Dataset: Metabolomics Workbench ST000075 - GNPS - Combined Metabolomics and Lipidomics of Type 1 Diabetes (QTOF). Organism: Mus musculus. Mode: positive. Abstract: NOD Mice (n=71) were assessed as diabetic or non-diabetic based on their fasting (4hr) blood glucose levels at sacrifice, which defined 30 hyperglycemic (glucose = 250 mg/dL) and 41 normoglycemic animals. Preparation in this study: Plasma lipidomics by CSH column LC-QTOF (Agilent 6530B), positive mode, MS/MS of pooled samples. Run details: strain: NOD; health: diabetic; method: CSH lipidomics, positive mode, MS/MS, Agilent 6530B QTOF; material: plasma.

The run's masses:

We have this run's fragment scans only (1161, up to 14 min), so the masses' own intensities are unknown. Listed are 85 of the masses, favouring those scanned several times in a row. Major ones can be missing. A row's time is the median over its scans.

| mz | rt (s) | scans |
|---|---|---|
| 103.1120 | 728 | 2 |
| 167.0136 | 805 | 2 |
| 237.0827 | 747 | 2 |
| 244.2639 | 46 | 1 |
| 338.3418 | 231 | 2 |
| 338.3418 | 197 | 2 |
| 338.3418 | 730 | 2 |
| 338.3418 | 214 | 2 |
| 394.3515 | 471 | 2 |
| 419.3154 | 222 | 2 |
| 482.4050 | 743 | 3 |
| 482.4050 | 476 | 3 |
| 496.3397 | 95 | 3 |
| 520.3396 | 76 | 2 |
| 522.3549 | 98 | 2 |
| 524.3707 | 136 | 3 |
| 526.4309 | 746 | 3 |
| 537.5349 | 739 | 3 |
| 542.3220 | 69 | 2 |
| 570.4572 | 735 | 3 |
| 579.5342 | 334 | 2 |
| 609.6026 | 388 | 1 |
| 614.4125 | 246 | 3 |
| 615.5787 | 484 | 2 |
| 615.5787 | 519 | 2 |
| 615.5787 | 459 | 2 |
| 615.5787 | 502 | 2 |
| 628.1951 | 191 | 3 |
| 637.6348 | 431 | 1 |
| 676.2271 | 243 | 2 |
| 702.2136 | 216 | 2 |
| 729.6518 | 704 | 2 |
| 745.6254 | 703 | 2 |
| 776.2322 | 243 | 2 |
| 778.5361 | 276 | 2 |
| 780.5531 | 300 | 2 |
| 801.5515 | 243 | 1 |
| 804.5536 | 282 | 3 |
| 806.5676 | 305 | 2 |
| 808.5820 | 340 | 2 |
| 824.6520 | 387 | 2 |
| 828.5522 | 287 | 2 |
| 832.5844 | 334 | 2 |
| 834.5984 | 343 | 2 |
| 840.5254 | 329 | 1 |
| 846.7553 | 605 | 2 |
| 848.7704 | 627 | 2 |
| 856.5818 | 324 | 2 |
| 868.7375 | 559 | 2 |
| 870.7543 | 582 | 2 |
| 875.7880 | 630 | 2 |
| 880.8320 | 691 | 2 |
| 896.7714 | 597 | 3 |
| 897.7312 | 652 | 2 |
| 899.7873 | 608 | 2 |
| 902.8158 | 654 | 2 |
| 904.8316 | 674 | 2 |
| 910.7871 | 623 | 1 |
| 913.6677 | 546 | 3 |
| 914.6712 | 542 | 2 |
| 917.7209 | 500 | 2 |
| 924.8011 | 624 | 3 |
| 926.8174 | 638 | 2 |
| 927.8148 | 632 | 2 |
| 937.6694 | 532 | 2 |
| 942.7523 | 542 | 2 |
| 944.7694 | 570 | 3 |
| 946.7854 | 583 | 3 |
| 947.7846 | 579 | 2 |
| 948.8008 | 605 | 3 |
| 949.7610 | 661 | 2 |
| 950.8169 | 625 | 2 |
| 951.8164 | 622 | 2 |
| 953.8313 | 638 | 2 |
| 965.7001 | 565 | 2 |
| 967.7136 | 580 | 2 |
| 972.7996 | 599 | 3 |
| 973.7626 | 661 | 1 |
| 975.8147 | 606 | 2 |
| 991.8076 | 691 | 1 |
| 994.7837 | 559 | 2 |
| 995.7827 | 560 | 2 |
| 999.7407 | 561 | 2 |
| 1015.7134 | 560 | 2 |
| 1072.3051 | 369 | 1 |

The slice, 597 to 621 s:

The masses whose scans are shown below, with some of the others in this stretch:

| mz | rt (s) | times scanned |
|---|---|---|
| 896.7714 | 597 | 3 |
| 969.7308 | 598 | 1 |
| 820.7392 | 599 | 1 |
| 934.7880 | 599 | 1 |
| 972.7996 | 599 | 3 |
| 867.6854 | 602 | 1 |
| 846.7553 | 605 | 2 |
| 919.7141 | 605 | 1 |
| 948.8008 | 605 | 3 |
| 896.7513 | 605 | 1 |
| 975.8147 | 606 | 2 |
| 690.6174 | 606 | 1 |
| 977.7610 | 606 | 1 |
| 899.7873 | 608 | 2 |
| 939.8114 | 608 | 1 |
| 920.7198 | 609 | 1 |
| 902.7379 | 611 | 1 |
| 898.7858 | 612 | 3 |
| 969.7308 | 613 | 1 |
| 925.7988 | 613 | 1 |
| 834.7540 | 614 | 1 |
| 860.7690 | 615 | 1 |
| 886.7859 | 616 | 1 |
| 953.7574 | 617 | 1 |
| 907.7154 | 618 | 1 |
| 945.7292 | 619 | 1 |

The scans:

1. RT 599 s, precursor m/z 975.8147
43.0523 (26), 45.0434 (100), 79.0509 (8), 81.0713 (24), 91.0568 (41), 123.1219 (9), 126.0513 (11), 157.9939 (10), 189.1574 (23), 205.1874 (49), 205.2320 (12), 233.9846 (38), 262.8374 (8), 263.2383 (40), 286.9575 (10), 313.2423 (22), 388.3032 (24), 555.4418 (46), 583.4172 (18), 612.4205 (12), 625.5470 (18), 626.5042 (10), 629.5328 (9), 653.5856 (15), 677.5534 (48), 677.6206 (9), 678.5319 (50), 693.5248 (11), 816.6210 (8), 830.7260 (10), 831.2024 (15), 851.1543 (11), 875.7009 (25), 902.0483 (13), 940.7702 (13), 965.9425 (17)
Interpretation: Ion formula probably C62H107N2O6+. This ion alone may not settle the call.

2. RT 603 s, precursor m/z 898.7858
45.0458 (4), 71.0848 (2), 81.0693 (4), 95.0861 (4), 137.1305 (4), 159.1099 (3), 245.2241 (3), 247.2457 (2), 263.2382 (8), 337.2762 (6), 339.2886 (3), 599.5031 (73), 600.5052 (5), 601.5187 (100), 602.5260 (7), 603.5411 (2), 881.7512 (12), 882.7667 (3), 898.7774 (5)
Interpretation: [M+NH4]+ of TG 54:5, C57H100O6 (rule-based lipid annotation). Sum composition; the individual chains are not resolved.
Peaks:
599.5031: C39H67O4+
601.5187: C39H69O4+
898.7774: C57H104NO6+ precursor

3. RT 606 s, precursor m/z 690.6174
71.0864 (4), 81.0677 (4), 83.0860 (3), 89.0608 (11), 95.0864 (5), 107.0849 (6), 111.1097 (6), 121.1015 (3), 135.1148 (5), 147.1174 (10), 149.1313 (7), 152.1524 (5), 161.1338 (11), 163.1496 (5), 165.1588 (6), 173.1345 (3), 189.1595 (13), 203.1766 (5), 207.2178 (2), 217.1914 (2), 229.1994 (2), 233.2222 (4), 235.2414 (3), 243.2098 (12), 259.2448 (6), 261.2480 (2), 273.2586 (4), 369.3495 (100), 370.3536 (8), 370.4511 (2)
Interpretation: CE 20:4, C47H76O2, [M+NH4]+; cholesteryl ester by its class-specific fragments.
Peaks:
71.0864: C5H11+
95.0864: C7H11+
107.0849: C8H11+
147.1174: C11H15+
243.2098: C18H27+
369.3495: C27H45+

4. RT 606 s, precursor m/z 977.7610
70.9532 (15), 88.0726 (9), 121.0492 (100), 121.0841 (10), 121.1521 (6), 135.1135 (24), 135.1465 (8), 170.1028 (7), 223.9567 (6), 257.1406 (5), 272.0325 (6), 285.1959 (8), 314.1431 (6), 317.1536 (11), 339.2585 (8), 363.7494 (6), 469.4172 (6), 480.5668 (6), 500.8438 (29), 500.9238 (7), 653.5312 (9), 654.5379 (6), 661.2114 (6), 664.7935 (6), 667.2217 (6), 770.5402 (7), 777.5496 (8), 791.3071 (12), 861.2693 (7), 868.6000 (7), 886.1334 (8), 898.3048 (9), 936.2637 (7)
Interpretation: Ion formula probably C63H102NaO6+.
Peaks:
121.0492: C4H9O4+
317.1536: C22H21O2+
653.5312: C46H69O2+

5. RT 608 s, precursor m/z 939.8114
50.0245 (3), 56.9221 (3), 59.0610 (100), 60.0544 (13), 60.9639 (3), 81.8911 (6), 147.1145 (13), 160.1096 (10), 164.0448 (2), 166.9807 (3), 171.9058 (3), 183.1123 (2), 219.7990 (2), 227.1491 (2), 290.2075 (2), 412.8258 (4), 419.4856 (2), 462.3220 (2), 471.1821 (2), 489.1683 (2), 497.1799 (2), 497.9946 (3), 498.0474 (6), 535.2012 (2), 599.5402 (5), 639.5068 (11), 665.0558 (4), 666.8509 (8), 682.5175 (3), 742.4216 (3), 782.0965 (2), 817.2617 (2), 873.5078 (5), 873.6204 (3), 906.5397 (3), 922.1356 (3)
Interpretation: Composition C59H107N2O6+; not identified further. This ion alone may not settle the call.
Peaks:
59.0610: C2H7N2+
599.5402: C40H71O3+
639.5068: C40H67N2O4+

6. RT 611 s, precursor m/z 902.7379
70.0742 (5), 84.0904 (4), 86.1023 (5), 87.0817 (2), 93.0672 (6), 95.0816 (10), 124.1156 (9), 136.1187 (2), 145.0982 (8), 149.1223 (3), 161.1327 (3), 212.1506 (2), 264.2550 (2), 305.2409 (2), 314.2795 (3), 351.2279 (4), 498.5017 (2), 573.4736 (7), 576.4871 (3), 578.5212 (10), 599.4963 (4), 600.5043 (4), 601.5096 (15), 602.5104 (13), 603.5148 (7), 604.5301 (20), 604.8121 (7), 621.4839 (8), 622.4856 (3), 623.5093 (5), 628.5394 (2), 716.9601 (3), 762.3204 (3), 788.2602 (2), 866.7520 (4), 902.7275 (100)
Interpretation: Ion formula probably C53H101NNaO8+. This ion alone may not settle the call.

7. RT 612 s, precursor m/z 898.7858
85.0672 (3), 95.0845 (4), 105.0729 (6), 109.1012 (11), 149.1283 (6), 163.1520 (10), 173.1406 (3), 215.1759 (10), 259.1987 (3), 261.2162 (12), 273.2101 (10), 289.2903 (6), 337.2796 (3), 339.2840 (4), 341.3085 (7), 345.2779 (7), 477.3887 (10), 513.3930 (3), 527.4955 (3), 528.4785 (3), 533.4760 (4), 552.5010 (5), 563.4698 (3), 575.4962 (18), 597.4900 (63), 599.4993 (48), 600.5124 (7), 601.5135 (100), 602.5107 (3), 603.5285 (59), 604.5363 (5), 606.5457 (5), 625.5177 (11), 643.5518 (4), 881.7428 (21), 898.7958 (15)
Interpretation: Composition C57H104NO6+; not identified further.

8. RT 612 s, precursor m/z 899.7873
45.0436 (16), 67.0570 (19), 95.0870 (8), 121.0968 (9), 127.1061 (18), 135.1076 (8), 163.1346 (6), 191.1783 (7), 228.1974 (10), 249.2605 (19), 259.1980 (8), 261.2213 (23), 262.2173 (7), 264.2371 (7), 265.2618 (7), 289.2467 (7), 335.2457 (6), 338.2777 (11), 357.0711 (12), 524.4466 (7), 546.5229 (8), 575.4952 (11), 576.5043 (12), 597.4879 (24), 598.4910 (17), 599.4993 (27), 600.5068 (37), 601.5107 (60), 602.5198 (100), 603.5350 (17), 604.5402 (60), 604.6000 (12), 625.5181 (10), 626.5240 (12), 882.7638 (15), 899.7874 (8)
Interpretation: Composition C57H104NO6+; not identified further. What was isolated is the M+1 isotope of that ion.

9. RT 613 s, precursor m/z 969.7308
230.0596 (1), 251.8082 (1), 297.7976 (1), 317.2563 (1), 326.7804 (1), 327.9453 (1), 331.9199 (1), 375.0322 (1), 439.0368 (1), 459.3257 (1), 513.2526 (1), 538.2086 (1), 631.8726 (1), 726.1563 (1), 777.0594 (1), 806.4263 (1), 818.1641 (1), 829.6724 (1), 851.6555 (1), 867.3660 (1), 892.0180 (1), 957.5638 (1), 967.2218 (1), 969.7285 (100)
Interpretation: Composition C61H102KO6+; not identified further. This ion alone may not settle the call.

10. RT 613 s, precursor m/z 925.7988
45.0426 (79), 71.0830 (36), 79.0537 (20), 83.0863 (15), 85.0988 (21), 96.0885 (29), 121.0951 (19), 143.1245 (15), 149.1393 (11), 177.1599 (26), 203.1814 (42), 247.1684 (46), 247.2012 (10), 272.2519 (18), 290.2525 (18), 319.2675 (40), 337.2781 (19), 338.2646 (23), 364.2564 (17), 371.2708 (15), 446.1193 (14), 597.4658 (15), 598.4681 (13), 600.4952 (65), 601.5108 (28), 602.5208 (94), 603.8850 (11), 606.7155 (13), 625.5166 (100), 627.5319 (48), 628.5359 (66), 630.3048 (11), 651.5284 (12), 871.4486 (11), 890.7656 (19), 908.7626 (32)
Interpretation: Low-mass fragments fit 149.1393 C5H17N4O+, 79.0537 C6H7+. Formula: undetermined. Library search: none.

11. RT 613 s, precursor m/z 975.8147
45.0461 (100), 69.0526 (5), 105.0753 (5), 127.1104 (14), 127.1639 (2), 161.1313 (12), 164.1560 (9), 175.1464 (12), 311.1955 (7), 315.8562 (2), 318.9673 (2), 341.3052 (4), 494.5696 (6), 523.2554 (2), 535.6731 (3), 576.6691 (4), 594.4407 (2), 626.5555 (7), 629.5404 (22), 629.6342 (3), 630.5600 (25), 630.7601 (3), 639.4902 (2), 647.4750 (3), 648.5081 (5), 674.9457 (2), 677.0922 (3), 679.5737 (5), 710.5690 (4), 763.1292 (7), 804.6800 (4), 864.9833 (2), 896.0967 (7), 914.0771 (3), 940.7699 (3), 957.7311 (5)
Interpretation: Ion formula probably C63H108NO6+. What was isolated is the M+1 isotope of that ion.

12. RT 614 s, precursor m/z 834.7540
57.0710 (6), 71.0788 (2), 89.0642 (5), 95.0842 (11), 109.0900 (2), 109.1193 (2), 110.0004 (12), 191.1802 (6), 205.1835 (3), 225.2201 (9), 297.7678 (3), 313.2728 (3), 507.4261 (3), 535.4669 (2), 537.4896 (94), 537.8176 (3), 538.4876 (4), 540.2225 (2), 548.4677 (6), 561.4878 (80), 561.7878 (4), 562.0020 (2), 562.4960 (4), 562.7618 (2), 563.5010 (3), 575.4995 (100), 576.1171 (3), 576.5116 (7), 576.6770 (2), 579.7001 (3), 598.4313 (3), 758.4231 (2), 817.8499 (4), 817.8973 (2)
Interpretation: Level 3: TG 49:2 | C52H96O6 | [M+NH4]+. Only the total of carbons and double bonds is known.
Peaks:
191.1802: C14H23+
225.2201: C15H29O+
537.4896: C34H65O4+
548.4677: C34H62NO4+
561.4878: C36H65O4+

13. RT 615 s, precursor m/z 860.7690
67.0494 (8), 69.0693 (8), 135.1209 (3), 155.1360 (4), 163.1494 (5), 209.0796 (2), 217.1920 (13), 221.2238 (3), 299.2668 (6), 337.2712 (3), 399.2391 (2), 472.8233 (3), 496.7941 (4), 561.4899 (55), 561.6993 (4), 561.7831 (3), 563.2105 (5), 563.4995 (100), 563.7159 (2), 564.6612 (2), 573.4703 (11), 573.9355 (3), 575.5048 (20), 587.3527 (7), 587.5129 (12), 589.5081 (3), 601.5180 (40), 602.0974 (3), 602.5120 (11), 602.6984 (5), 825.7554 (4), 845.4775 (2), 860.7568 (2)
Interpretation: triacylglycerol; TG 51:3; C54H98O6; [M+NH4]+. Sum composition; the individual chains are not resolved.
Peaks:
69.0693: C5H9+
561.4899: C36H65O4+
575.5048: C37H67O4+
601.5180: C39H69O4+
602.5120: C38H68NO4+

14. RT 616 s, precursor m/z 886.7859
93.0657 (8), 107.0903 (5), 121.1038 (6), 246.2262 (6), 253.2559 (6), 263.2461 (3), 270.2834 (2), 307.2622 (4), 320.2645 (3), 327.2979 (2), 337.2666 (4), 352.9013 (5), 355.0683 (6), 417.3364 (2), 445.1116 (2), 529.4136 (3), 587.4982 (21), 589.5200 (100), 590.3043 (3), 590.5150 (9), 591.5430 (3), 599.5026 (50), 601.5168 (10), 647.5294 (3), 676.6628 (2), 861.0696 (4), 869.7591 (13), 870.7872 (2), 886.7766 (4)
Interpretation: triacylglycerol; TG 53:4; C56H100O6; [M+NH4]+.
Peaks:
589.5200: C38H69O4+
590.5150: C37H68NO4+
599.5026: C39H67O4+
601.5168: C39H69O4+
869.7591: C56H101O6+ loss of NH3
886.7766: C56H104NO6+ precursor

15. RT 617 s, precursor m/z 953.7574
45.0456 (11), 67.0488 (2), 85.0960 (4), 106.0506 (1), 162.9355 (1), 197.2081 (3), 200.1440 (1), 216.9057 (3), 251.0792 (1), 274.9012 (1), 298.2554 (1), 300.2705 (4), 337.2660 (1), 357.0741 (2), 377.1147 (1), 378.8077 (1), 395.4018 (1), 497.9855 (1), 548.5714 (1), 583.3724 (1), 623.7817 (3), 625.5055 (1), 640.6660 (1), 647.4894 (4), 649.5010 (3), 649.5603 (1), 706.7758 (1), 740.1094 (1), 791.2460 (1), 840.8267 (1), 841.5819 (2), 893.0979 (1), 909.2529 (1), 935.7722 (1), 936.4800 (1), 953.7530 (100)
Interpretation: Composition C61H102NaO6+; not identified further. This ion alone may not settle the call.

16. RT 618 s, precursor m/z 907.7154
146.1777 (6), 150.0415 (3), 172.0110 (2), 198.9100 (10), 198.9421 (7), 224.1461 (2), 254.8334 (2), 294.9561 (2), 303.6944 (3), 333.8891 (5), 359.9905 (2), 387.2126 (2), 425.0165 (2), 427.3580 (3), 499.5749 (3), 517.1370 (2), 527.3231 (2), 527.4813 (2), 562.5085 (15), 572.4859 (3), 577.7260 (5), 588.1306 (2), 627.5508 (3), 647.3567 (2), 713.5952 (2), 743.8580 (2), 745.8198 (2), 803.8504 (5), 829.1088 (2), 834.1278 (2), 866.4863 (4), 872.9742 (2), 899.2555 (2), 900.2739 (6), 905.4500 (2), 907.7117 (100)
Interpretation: Appears at about the same time as scan 14, and together they fit one molecule, C56H100O6, as [M+NH4]+ there and [M+K]+ here. That would make the ion C56H100KO6+.

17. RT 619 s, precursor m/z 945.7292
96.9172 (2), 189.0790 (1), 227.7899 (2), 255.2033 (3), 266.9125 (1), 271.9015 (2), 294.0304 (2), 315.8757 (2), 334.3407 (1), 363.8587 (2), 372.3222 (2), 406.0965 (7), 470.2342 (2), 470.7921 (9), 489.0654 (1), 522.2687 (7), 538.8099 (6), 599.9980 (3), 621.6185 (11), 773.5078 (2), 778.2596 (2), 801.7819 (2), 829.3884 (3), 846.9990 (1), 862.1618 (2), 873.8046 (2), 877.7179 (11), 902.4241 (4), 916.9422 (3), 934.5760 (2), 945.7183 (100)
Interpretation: Composition C59H102KO6+; not identified further. This ion alone may not settle the call.

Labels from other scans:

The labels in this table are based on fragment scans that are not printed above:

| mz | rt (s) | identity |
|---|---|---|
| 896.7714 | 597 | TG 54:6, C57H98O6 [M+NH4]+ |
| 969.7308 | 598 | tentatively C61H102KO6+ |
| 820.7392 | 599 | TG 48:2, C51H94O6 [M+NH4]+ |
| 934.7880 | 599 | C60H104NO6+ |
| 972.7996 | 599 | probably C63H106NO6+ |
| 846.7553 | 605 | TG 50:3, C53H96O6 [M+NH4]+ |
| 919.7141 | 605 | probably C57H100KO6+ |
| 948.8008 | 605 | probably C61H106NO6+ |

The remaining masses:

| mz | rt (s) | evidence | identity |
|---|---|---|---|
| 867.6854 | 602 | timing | probably [M+K]+ of the molecule that gives 846.7553 (TG 50:3) |
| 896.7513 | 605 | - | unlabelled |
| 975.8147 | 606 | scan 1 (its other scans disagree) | tentatively C62H107N2O6+ |
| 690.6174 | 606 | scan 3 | CE 20:4, C47H76O2 [M+NH4]+ |
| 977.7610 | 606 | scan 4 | tentatively C63H102NaO6+ |
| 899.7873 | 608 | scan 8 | perhaps an isotope peak of C57H104NO6+ |
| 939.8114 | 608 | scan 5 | probably C59H107N2O6+ |
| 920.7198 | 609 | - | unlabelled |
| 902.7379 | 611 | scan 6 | tentatively C53H101NNaO8+ |
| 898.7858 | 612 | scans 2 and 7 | TG 54:5, C57H100O6 [M+NH4]+ |
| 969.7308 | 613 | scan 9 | probably C61H102KO6+ |
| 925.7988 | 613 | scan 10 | unlabelled |
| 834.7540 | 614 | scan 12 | TG 49:2, C52H96O6 [M+NH4]+ |
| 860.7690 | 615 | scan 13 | TG 51:3, C54H98O6 [M+NH4]+ |
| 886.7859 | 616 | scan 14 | TG 53:4, C56H100O6 [M+NH4]+ |
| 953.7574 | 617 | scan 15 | probably C61H102NaO6+ |
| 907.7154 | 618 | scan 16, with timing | probably [M+K]+ of the molecule that gives 886.7859 (TG 53:4) |
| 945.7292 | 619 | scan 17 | probably C59H102KO6+ |

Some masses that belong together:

- At 605 s, 2 masses probably come from one molecule, TG 50:3 (C53H96O6): 846.7553 [M+NH4]+ and 867.6854 [M+K]+.
- At 616 s, 2 masses probably come from one molecule, TG 53:4 (C56H100O6): 886.7859 [M+NH4]+ and 907.7154 [M+K]+.